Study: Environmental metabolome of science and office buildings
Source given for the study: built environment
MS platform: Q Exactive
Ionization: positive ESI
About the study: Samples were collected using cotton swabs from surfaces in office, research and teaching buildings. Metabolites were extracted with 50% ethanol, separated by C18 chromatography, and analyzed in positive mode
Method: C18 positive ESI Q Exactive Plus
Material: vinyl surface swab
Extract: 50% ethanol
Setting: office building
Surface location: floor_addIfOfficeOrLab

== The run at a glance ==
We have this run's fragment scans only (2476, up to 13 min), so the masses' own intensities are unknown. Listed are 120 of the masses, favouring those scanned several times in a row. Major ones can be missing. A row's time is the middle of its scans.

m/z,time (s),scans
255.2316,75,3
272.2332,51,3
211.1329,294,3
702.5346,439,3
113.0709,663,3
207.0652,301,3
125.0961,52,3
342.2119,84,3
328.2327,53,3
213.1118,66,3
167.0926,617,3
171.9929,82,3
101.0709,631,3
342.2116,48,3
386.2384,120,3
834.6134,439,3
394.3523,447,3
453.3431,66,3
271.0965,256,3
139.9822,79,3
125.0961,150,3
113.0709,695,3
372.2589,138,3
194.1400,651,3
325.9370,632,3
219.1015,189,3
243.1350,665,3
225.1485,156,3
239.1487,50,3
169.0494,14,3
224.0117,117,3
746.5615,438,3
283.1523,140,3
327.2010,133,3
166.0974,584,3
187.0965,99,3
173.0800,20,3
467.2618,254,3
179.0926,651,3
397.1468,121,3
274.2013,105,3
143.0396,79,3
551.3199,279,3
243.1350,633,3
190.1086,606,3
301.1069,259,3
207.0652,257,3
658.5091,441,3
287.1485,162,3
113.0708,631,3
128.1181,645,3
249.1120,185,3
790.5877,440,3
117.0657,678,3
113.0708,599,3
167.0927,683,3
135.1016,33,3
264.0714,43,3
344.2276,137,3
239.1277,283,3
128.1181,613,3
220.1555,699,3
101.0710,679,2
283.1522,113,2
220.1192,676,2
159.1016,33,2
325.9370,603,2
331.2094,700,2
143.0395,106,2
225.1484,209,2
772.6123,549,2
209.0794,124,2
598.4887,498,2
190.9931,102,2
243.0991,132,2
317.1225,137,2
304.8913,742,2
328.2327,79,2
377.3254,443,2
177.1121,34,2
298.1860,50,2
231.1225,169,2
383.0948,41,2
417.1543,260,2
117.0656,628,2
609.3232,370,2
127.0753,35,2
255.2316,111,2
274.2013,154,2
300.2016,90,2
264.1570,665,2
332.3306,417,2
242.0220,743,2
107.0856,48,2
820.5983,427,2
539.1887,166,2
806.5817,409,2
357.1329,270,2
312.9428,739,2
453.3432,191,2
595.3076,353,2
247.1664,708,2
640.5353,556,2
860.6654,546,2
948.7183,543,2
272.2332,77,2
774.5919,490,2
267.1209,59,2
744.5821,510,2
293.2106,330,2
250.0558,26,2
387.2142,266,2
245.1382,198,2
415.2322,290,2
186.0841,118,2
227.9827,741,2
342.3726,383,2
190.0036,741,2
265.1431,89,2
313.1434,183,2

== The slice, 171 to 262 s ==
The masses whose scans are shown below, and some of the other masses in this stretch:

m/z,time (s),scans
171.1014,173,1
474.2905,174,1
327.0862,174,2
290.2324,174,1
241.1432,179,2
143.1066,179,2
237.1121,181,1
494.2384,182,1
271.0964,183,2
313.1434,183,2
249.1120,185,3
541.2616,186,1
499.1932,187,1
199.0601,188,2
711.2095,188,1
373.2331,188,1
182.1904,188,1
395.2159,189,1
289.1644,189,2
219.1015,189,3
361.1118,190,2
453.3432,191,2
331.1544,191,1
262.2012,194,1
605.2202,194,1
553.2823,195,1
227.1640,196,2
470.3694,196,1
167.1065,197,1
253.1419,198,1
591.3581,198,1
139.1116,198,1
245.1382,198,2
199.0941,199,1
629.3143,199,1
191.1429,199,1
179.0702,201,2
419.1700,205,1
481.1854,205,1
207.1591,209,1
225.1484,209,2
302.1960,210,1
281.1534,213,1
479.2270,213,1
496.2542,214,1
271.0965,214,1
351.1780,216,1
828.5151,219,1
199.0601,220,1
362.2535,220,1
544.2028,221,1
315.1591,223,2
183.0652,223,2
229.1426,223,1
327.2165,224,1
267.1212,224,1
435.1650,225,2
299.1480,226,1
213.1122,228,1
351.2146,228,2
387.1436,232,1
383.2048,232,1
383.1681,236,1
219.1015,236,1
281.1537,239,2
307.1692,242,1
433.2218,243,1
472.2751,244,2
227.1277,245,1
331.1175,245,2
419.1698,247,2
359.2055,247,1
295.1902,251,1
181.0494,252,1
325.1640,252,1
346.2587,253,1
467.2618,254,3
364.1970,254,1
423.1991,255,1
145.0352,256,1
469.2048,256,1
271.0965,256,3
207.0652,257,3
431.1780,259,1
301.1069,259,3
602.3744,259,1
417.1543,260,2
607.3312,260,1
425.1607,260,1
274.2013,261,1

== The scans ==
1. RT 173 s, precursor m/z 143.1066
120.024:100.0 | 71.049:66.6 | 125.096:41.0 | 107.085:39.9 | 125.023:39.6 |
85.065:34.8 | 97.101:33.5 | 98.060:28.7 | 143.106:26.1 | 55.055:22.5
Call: Composition C8H15O2+; not identified further. (p = 1.00).
Peak assignments:
- m/z 143.106 C8H15O2+ (precursor)
- m/z 125.096 C8H13O+
- m/z 107.085 C8H11+
- m/z 97.101 C7H13+
- m/z 85.065 C5H9O+
- m/z 71.049 C4H7O+
- m/z 55.055 C4H7+

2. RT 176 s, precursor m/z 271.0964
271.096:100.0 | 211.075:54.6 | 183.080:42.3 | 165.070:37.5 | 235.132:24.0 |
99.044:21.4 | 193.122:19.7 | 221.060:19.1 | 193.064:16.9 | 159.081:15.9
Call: Ion C16H15O4+, likely [M+H]+ of C16H14O4; structure open. (p = 0.86).
Peak assignments:
- m/z 271.096 C16H15O4+ (precursor)
- m/z 221.060 C15H9O2+
- m/z 211.075 C14H11O2+
- m/z 193.064 C14H9O+
- m/z 183.080 C13H11O+
- m/z 165.070 C13H9+
- m/z 159.081 C11H11O+
- m/z 99.044 C5H7O2+
Ranked candidates for C16H14O4 [M+H]+:
- COc1cc(C=Cc2ccc(O)c(C=O)c2)ccc1O (0.12)
- COc1cc(C=Cc2ccc(O)cc2)cc(C=O)c1O (in silico) (0.05)
- none of these (0.83)

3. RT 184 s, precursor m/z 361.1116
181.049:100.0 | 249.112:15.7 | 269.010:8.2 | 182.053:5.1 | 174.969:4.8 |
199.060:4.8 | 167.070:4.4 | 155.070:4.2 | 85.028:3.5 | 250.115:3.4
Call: [M+H]+ of C15H20O10; a weak lead is COc1cc(C(=O)OCC2OC(O)C(O)C(O)C2O)cc(OC)c1O or something close to it. (p = 0.51).
Peak assignments:
- m/z 249.112 C14H17O4+
- m/z 199.060 C9H11O5+
- m/z 181.049 C9H9O4+
- m/z 167.070 C9H11O3+
- m/z 155.070 C8H11O3+
Ranked candidates for C15H20O10 [M+H]+:
- COc1cc(C(=O)OCC2OC(O)C(O)C(O)C2O)cc(OC)c1O (0.35)
- none of these (0.65)

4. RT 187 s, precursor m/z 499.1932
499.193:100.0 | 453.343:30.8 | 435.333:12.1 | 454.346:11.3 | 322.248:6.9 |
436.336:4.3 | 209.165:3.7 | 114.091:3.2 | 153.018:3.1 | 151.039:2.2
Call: Ion formula probably C25H32NaO9+.

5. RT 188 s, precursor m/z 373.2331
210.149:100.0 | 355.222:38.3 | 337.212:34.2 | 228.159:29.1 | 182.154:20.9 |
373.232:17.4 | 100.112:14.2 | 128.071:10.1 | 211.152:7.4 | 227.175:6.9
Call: [M+H]+ of C18H32N2O6, probably O=C(O)CCCCC(=O)NCCCCCCNC(=O)CCCCC(=O)O. (p = 0.76).
Peak assignments:
- m/z 373.232 C18H33N2O6+ (precursor)
- m/z 355.222 C18H31N2O5+
- m/z 337.212 C18H29N2O4+
- m/z 228.159 C12H22NO3+
- m/z 227.175 C12H23N2O2+
- m/z 210.149 C12H20NO2+
- m/z 182.154 C11H20NO+
- m/z 128.071 C6H10NO2+
- m/z 100.112 C6H14N+
Ranked candidates for C18H32N2O6 [M+H]+:
- O=C(O)CCCCC(=O)NCCCCCCNC(=O)CCCCC(=O)O (0.76)
- none of these (0.24)

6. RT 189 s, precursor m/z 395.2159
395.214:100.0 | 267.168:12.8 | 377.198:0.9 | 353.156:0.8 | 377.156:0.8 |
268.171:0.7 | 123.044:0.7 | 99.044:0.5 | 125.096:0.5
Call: Elutes with scan 5, and the two masses fit one molecule, C18H32N2O6, as [M+H]+ there and [M+Na]+ here. [M+Na]+ of C18H32N2O6, probably O=C(O)CCCCC(=O)NCCCCCCNC(=O)CCCCC(=O)O. Another ion of the same compound would help confirm this. (p = 0.71).
Peak assignments:
- m/z 395.214 C18H32N2NaO6+ (precursor)
- m/z 267.168 C12H24N2NaO3+
- m/z 125.096 C8H13O+
- m/z 123.044 C7H7O2+
- m/z 99.044 C5H7O2+

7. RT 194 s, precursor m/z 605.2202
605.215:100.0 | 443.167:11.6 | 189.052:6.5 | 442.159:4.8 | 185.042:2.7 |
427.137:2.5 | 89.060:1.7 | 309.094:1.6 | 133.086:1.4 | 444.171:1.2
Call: Mass differences fit C6H10O5 to 443.167. By mass alone: 133.086 C6H13O3+, 89.060 C4H9O2+.

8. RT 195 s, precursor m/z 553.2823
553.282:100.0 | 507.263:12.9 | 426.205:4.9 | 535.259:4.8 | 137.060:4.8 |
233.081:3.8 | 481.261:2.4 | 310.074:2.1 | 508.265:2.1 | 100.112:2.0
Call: Ion formula probably C23H46NaO13+. Another ion of the same compound would help confirm this.

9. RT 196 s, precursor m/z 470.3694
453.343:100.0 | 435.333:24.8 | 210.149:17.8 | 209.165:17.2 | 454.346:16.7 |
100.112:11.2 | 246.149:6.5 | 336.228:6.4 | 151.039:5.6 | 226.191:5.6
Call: [M+NH4]+ of C24H44N4O4; best candidate, uncertain: O=C1CCCCC(=O)NCCCCCCNC(=O)CCCCC(=O)NCCCCCCN1. (p = 0.66). Likely class: Lactams.
Peak assignments:
- m/z 453.343 C24H45N4O4+
- m/z 435.333 C24H43N4O3+
- m/z 246.149 C15H20NO2+
- m/z 226.191 C12H24N3O+
- m/z 210.149 C12H20NO2+
- m/z 209.165 C12H21N2O+
- m/z 151.039 C8H7O3+
- m/z 100.112 C6H14N+
Ranked candidates for C24H44N4O4 [M+NH4]+:
- O=C1CCCCC(=O)NCCCCCCNC(=O)CCCCC(=O)NCCCCCCN1 (0.66)
- none of these (0.34)

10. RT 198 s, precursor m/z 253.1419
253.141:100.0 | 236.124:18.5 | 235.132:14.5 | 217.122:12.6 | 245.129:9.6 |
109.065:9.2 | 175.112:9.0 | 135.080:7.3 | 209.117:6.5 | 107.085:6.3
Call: Ion formula probably C12H22NaO4+. This spectrum alone may not be enough to confirm it. (p = 0.63).
Peak assignments:
- m/z 253.141 C12H22NaO4+ (precursor)
- m/z 175.112 C12H15O+
- m/z 135.080 C9H11O+
- m/z 109.065 C7H9O+
- m/z 107.085 C8H11+

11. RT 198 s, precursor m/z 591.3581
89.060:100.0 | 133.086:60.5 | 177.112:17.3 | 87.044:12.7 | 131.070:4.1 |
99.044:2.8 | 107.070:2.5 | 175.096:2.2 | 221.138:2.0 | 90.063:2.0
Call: HO-PEG13-OH, C26H54O14, [M+H]+, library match (level 2). SMILES OCCOCCOCCOCCOCCOCCOCCOCCOCCOCCOCCOCCOCCO.
Peak assignments:
- m/z 221.138 C10H21O5+
- m/z 177.112 C8H17O4+
- m/z 175.096 C8H15O4+
- m/z 133.086 C6H13O3+
- m/z 131.070 C6H11O3+
- m/z 89.060 C4H9O2+
- m/z 87.044 C4H7O2+

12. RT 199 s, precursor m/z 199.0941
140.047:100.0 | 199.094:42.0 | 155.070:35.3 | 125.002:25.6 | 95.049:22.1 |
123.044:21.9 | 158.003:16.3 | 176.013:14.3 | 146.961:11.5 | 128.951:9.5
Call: By mass alone: 155.070 C8H11O3+, 123.044 C7H7O2+.

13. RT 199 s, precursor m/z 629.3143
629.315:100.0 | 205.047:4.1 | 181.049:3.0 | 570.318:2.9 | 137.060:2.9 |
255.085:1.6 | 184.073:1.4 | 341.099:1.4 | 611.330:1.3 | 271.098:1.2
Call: Appears at about the same time as scan 11, and the two masses fit one molecule, C26H54O14, as [M+H]+ there and [M+K]+ here. Going by this scan only: By mass alone: 137.060 C8H9O2+.

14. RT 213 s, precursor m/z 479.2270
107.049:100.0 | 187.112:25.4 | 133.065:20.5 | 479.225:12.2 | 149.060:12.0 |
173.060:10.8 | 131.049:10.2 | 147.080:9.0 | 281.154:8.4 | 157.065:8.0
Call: [M+H]+ of C25H34O9; a weak lead is OCC1OC(OC(CCc2ccc(O)cc2)CC(O)CCc2ccc(O)cc2)C(O)C(O)C1O or something close to it. (p = 0.51).
Peak assignments:
- m/z 479.225 C25H35O9+ (precursor)
- m/z 281.154 C19H21O2+
- m/z 187.112 C13H15O+
- m/z 173.060 C11H9O2+
- m/z 157.065 C11H9O+
- m/z 149.060 C9H9O2+
- m/z 147.080 C10H11O+
- m/z 133.065 C9H9O+
- m/z 131.049 C9H7O+
- m/z 107.049 C7H7O+
Ranked candidates for C25H34O9 [M+H]+:
- OCC1OC(OC(CCc2ccc(O)cc2)CC(O)CCc2ccc(O)cc2)C(O)C(O)C1O (0.19)
- none of these (0.81)

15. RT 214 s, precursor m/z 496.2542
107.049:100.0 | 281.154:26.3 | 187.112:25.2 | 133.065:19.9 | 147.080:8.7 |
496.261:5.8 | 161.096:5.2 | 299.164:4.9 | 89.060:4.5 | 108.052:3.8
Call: Elutes with scan 14, and together they fit one molecule, C25H34O9, as [M+H]+ there and [M+NH4]+ here. [M+NH4]+ of C25H34O9; a weak lead is OCC1OC(OC(CCc2ccc(O)cc2)CC(O)CCc2ccc(O)cc2)C(O)C(O)C1O or something close to it. (p = 0.52).
Peak assignments:
- m/z 299.164 C19H23O3+
- m/z 187.112 C13H15O+
- m/z 161.096 C11H13O+
- m/z 147.080 C10H11O+
- m/z 133.065 C9H9O+
- m/z 107.049 C7H7O+
- m/z 89.060 C4H9O2+

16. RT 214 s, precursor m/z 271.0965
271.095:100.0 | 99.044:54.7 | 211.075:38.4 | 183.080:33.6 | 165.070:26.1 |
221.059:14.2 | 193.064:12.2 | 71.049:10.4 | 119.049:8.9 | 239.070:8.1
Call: [M+H]+ of C16H14O4; a weak lead is COc1cc(C=Cc2ccc(O)c(C=O)c2)ccc1O or something close to it. (p = 0.50). Likely class: Stilbenes.
Peak assignments:
- m/z 271.095 C16H15O4+ (precursor)
- m/z 239.070 C15H11O3+
- m/z 221.059 C15H9O2+
- m/z 211.075 C14H11O2+
- m/z 193.064 C14H9O+
- m/z 183.080 C13H11O+
- m/z 165.070 C13H9+
- m/z 119.049 C8H7O+
- m/z 99.044 C5H7O2+
- m/z 71.049 C4H7O+
Ranked candidates for C16H14O4 [M+H]+:
- COc1cc(C=Cc2ccc(O)c(C=O)c2)ccc1O (0.12)
- COc1cc(C=Cc2ccc(O)cc2)cc(C=O)c1O (in silico) (0.05)
- none of these (0.83)

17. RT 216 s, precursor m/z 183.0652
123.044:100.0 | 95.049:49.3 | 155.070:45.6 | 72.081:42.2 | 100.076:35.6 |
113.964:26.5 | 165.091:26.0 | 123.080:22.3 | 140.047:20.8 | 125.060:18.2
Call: [M+H]+ of C9H10O4; a weak lead is Syringaldehyde, COc1cc(C=O)cc(OC)c1O or something close to it. (p = 0.54).
Peak assignments:
- m/z 155.070 C8H11O3+
- m/z 140.047 C7H8O3+•
- m/z 125.060 C7H9O2+
- m/z 123.044 C7H7O2+
- m/z 95.049 C6H7O+
Ranked candidates for C9H10O4 [M+H]+:
- Syringaldehyde, COc1cc(C=O)cc(OC)c1O (0.32)
- none of these (0.68)

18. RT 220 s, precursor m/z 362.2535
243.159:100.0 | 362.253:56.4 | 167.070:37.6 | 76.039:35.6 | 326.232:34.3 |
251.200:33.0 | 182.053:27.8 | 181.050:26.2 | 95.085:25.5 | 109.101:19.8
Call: Ion formula probably C18H36NO6+. (p = 0.53).
Peak assignments:
- m/z 362.253 C18H36NO6+ (precursor)
- m/z 326.232 C18H32NO4+
- m/z 251.200 C16H27O2+
- m/z 243.159 C13H23O4+
- m/z 181.050 C9H9O4+
- m/z 167.070 C9H11O3+
- m/z 109.101 C8H13+
- m/z 95.085 C7H11+

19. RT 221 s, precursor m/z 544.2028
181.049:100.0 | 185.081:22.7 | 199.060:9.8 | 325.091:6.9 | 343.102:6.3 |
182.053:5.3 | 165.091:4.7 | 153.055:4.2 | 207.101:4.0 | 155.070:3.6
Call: [M+NH4]+ of C24H30O13; a weak lead is COc1cc(C(=O)OCC2OC(Oc3cc(OC)c(OC)c(OC)c3)C(O)C(O)C2O)cc(OC)c1O or something close to it. (p = 0.53). Likely class: Tannins.
Peak assignments:
- m/z 343.102 C15H19O9+
- m/z 325.091 C15H17O8+
- m/z 207.101 C12H15O3+
- m/z 199.060 C9H11O5+
- m/z 185.081 C9H13O4+
- m/z 181.049 C9H9O4+
- m/z 165.091 C10H13O2+
- m/z 153.055 C8H9O3+
Ranked candidates for C24H30O13 [M+NH4]+:
- COc1cc(C(=O)OCC2OC(Oc3cc(OC)c(OC)c(OC)c3)C(O)C(O)C2O)cc(OC)c1O (0.38)
- none of these (0.62)

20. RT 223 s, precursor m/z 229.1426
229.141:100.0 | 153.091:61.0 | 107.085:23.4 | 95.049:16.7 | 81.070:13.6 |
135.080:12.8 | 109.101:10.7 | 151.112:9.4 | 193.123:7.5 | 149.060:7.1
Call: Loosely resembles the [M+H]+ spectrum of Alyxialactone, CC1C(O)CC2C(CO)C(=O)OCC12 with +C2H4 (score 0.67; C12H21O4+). Candidate ion formulas, none certain: C12H21O4+, score 0.84. If right, neutral C12H20O4, [M+H]+. If C12H21O4+: assigned product ions: 193.123 C12H17O2+, 153.091 C9H13O2+, 151.112 C10H15O+, 149.060 C9H9O2+, 135.080 C9H11O+, 109.101 C8H13+, 107.085 C8H11+, 95.049 C6H7O+, 81.070 C6H9+.

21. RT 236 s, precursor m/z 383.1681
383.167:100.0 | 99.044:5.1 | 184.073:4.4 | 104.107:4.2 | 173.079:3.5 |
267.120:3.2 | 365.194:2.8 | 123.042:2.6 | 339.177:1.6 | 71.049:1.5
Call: By mass alone: 104.107 C5H14NO+, 99.044 C5H7O2+, 71.049 C4H7O+. Often a marker: 104.107 (choline); isomers are possible.

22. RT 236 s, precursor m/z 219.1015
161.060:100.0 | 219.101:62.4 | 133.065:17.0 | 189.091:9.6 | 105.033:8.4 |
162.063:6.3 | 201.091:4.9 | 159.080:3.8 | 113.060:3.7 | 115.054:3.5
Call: Ion C13H15O3+, likely [M+H]+ of C13H14O3; structure open. (p = 0.81).
Peak assignments:
- m/z 219.101 C13H15O3+ (precursor)
- m/z 201.091 C13H13O2+
- m/z 189.091 C12H13O2+
- m/z 161.060 C10H9O2+
- m/z 133.065 C9H9O+
- m/z 105.033 C7H5O+

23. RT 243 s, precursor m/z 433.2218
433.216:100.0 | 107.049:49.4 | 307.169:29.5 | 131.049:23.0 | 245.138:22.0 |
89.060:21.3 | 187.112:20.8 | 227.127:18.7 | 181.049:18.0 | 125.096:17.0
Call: Candidate ion formulas, none certain: C24H33O7+, score 0.86. If right, neutral C24H32O7, [M+H]+. If C24H33O7+: peaks explained: 307.169 C21H23O2+, 245.138 C12H21O5+, 227.127 C12H19O4+, 187.112 C13H15O+, 181.049 C9H9O4+, 131.049 C9H7O+, 125.096 C8H13O+, 107.049 C7H7O+.

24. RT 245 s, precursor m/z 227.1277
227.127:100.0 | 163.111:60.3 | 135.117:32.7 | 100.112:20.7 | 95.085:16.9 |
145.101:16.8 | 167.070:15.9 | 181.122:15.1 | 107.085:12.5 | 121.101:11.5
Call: Ion C12H19O4+, likely [M+H]+ of C12H18O4; structure open. (p = 0.84).
Peak assignments:
- m/z 227.127 C12H19O4+ (precursor)
- m/z 181.122 C11H17O2+
- m/z 167.070 C9H11O3+
- m/z 163.111 C11H15O+
- m/z 145.101 C11H13+
- m/z 135.117 C10H15+
- m/z 121.101 C9H13+
- m/z 107.085 C8H11+
- m/z 95.085 C7H11+

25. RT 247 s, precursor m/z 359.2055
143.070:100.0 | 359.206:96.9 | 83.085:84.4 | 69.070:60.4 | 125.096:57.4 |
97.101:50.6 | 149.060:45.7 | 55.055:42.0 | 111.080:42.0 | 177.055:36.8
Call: Ion C18H31O7+, likely [M+H]+ of C18H30O7; structure open. This scan alone may not settle the call. (p = 0.78).
Peak assignments:
- m/z 359.206 C18H31O7+ (precursor)
- m/z 177.055 C10H9O3+
- m/z 149.060 C9H9O2+
- m/z 143.070 C7H11O3+
- m/z 125.096 C8H13O+
- m/z 111.080 C7H11O+
- m/z 97.101 C7H13+
- m/z 83.085 C6H11+
- m/z 69.070 C5H9+
- m/z 55.055 C4H7+
Ranked candidates for C18H30O7 [M+H]+:
- 9-[(8-carboxyoctanoyl)oxy]-9-oxononanoic acid, O=C(O)CCCCCCCC(=O)OC(=O)CCCCCCCC(=O)O (0.11)
- none of these (0.89)

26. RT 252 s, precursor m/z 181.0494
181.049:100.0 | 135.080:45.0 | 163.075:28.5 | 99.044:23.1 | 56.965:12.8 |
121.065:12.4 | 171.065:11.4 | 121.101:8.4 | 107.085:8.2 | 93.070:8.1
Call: Composition C9H9O4+; not identified further.

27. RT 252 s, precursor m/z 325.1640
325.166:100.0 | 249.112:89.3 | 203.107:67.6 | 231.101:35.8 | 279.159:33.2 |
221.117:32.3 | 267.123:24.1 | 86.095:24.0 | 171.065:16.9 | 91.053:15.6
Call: Mass differences fit CH2O2 to 279.159. By mass alone: 171.065 C8H11O4+.

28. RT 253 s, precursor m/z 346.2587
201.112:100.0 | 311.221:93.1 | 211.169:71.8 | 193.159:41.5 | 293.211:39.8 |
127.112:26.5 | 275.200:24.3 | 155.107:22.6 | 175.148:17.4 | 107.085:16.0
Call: Ion C18H36NO5+, likely [M+NH4]+ of C18H32O5; structure open. (p = 0.90).
Peak assignments:
- m/z 311.221 C18H31O4+
- m/z 293.211 C18H29O3+
- m/z 275.200 C18H27O2+
- m/z 211.169 C13H23O2+
- m/z 201.112 C10H17O4+
- m/z 175.148 C13H19+
- m/z 155.107 C9H15O2+
- m/z 127.112 C8H15O+
- m/z 107.085 C8H11+

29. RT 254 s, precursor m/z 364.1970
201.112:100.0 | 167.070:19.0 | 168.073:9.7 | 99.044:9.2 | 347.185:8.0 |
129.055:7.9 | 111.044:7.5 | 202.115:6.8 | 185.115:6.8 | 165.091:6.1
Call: Ion C16H30NO8+, likely [M+NH4]+ of C16H26O8; structure open. This scan alone may not settle the call. (p = 0.86).
Peak assignments:
- m/z 201.112 C10H17O4+
- m/z 167.070 C9H11O3+
- m/z 165.091 C10H13O2+
- m/z 129.055 C6H9O3+
- m/z 111.044 C6H7O2+
- m/z 99.044 C5H7O2+
Ranked candidates for C16H26O8 [M+NH4]+:
- 6-[4-(5-carboxypentanoyloxy)butoxy]-6-oxohexanoic acid, O=C(O)CCCCC(=O)OCCCCOC(=O)CCCCC(=O)O (0.13)
- 6-[3-(5-carboxypentanoyloxy)butoxy]-6-oxohexanoic acid, CC(CCOC(=O)CCCCC(=O)O)OC(=O)CCCCC(=O)O (0.04)
- none of these (0.83)

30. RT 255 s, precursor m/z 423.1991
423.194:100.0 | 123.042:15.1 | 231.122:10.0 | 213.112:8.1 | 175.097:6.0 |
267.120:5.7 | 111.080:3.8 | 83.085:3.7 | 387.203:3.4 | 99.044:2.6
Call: By mass alone: 111.080 C7H11O+, 99.044 C5H7O2+, 83.085 C6H11+.

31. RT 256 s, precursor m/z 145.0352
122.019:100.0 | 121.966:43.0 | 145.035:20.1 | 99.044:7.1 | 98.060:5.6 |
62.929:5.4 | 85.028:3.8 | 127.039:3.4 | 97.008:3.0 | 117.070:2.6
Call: By mass alone: 99.044 C5H7O2+.

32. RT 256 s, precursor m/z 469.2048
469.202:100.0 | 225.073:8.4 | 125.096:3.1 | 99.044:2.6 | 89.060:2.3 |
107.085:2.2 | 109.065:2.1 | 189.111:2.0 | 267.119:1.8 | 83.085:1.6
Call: Ion C21H34NaO10+, likely [M+Na]+ of C21H34O10; structure open. (p = 0.74).
Peak assignments:
- m/z 469.202 C21H34NaO10+ (precursor)
- m/z 267.119 C12H20NaO5+
- m/z 225.073 C9H14NaO5+
- m/z 189.111 C9H17O4+
- m/z 125.096 C8H13O+
- m/z 109.065 C7H9O+
- m/z 107.085 C8H11+
- m/z 99.044 C5H7O2+
- m/z 89.060 C4H9O2+
- m/z 83.085 C6H11+

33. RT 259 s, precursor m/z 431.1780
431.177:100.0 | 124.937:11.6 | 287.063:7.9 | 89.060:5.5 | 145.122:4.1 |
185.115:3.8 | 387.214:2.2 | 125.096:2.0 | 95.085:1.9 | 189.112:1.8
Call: By mass alone: 145.122 C8H17O2+, 125.096 C8H13O+, 95.085 C7H11+, 89.060 C4H9O2+. Often a marker: 89.060 (polyethylene glycol unit); isomers are possible.

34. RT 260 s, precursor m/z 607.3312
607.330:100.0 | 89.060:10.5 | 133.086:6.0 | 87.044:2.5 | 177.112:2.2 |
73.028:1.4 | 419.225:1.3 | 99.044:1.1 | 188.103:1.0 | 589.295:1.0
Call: Ion C27H52NaO13+, likely [M+Na]+ of C27H52O13; structure open. Another ion of the same compound would help confirm this. (p = 0.88).
Peak assignments:
- m/z 607.330 C27H52NaO13+ (precursor)
- m/z 419.225 C18H36NaO9+
- m/z 177.112 C8H17O4+
- m/z 133.086 C6H13O3+
- m/z 99.044 C5H7O2+
- m/z 89.060 C4H9O2+
- m/z 87.044 C4H7O2+
- m/z 73.028 C3H5O2+

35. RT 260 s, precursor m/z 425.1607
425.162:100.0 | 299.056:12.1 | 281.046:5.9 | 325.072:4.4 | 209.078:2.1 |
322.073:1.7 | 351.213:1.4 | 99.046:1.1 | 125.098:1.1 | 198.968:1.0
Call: Candidate ion formulas, none certain: C25H21N4O3+, score 0.19.

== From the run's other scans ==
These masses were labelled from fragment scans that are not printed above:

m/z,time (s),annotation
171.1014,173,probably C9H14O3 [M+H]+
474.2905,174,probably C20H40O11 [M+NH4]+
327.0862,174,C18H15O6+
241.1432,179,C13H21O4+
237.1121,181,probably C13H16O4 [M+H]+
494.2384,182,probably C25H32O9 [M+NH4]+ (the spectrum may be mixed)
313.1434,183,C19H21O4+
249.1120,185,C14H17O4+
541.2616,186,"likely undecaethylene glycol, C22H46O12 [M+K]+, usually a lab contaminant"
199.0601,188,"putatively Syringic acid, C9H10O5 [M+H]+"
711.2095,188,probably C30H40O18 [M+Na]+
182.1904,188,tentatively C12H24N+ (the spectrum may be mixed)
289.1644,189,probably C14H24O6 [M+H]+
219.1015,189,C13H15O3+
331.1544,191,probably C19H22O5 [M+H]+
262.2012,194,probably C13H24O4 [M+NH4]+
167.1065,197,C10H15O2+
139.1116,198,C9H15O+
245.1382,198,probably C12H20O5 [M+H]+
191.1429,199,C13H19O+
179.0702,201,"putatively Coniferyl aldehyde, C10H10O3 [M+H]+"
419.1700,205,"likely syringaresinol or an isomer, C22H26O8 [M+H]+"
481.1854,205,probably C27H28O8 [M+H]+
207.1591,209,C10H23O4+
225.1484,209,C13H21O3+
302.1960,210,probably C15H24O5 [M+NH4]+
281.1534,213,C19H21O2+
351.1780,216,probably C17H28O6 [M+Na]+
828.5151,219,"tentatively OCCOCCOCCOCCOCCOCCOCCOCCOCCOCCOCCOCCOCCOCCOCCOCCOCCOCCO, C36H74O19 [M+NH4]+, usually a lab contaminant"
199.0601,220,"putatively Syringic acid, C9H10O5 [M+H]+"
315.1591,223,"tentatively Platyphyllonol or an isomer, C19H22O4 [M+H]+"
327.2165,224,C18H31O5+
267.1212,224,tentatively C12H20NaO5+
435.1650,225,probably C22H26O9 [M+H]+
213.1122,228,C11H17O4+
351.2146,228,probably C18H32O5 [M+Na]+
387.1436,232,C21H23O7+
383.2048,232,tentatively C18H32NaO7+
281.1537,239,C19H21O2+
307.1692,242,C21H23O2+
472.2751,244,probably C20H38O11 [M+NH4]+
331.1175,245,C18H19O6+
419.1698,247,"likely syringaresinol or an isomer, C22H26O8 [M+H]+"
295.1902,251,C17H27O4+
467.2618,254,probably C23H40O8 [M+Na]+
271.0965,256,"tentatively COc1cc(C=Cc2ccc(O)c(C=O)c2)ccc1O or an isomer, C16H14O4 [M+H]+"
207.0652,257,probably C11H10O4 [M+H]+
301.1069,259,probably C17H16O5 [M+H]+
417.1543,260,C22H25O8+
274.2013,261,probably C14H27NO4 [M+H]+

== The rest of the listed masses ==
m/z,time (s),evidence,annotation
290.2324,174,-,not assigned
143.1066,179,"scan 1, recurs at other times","C8H15O2+ (perhaps background, or a peak's tail)"
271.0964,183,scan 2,probably C16H14O4 [M+H]+
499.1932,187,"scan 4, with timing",probably [M+Na]+ of the molecule that gives 494.2384 (C25H32O9)
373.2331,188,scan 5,"likely O=C(O)CCCCC(=O)NCCCCCCNC(=O)CCCCC(=O)O, C18H32N2O6 [M+H]+, usually a lab contaminant"
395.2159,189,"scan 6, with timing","probably [M+Na]+ of the molecule that gives 373.2331 (likely O=C(O)CCCCC(=O)NCCCCCCNC(=O)CCCCC(=O)O), usually a lab contaminant"
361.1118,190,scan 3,"tentatively COc1cc(C(=O)OCC2OC(O)C(O)C(O)C2O)cc(OC)c1O or an isomer, C15H20O10 [M+H]+"
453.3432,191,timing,"probably [M+H]+ of the molecule that gives 470.3694 (tentatively O=C1CCCCC(=O)NCCCCCCNC(=O)CCCCC(=O)NCCCCCCN1), usually a lab contaminant"
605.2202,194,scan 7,not assigned
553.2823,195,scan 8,tentatively C23H46NaO13+
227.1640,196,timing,probably [M+H-H2O]+ of the molecule that gives 262.2012 (C13H24O4)
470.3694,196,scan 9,"tentatively O=C1CCCCC(=O)NCCCCCCNC(=O)CCCCC(=O)NCCCCCCN1, C24H44N4O4 [M+NH4]+, usually a lab contaminant"
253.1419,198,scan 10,tentatively C12H22NaO4+
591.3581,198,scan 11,"putatively HO-PEG13-OH, C26H54O14 [M+H]+, usually a lab contaminant"
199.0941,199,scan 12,not assigned
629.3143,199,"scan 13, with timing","probably [M+K]+ of the molecule that gives 591.3581 (putatively HO-PEG13-OH), usually a lab contaminant"
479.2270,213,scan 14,"tentatively OCC1OC(OC(CCc2ccc(O)cc2)CC(O)CCc2ccc(O)cc2)C(O)C(O)C1O or an isomer, C25H34O9 [M+H]+"
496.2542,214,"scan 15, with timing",probably [M+NH4]+ of the molecule that gives 479.2270 (C25H34O9)
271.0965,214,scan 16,"tentatively COc1cc(C=Cc2ccc(O)c(C=O)c2)ccc1O or an isomer, C16H14O4 [M+H]+"
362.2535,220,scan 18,tentatively C18H36NO6+
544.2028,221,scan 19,"tentatively COc1cc(C(=O)OCC2OC(Oc3cc(OC)c(OC)c(OC)c3)C(O)C(O)C2O)cc(OC)c1O or an isomer, C24H30O13 [M+NH4]+"
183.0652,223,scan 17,"tentatively Syringaldehyde or an isomer, C9H10O4 [M+H]+"
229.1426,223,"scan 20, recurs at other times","not assigned (perhaps background, or a peak's tail)"
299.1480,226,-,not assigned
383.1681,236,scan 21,not assigned
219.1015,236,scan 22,probably C13H14O3 [M+H]+
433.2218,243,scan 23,not assigned
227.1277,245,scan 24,probably C12H18O4 [M+H]+
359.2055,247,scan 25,probably C18H30O7 [M+H]+
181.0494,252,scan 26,probably C9H9O4+
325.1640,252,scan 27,not assigned
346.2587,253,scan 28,probably C18H32O5 [M+NH4]+
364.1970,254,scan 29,probably C16H26O8 [M+NH4]+
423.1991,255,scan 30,not assigned
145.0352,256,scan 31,not assigned
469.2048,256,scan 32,probably C21H34O10 [M+Na]+
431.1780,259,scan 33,not assigned
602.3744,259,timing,probably [M+NH4]+ of the molecule that gives 607.3312 (C27H52O13)
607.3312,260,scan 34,probably C27H52O13 [M+Na]+
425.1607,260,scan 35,not assigned

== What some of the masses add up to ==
- At 182 s, 2 masses probably come from one molecule, C25H32O9: 494.2384 [M+NH4]+ and 499.1932 [M+Na]+.
- At 188 s, 2 masses probably come from one molecule, likely O=C(O)CCCCC(=O)NCCCCCCNC(=O)CCCCC(=O)O (C18H32N2O6), usually a lab contaminant: 373.2331 [M+H]+ and 395.2159 [M+Na]+.
- At 194 s, 2 masses probably come from one molecule, C13H24O4: 262.2012 [M+NH4]+ and 227.1640 [M+H-H2O]+.
- At 196 s, 2 masses probably come from one molecule, tentatively O=C1CCCCC(=O)NCCCCCCNC(=O)CCCCC(=O)NCCCCCCN1 (C24H44N4O4), usually a lab contaminant: 470.3694 [M+NH4]+ and 453.3432 [M+H]+.
- At 198 s, 2 masses probably come from one molecule, putatively HO-PEG13-OH (C26H54O14), usually a lab contaminant: 591.3581 [M+H]+ and 629.3143 [M+K]+.
- At 213 s, 2 masses probably come from one molecule, tentatively OCC1OC(OC(CCc2ccc(O)cc2)CC(O)CCc2ccc(O)cc2)C(O)C(O)C1O or an isomer (C25H34O9): 479.2270 [M+H]+ and 496.2542 [M+NH4]+.
- At 260 s, 2 masses probably come from one molecule, C27H52O13: 607.3312 [M+Na]+ and 602.3744 [M+NH4]+.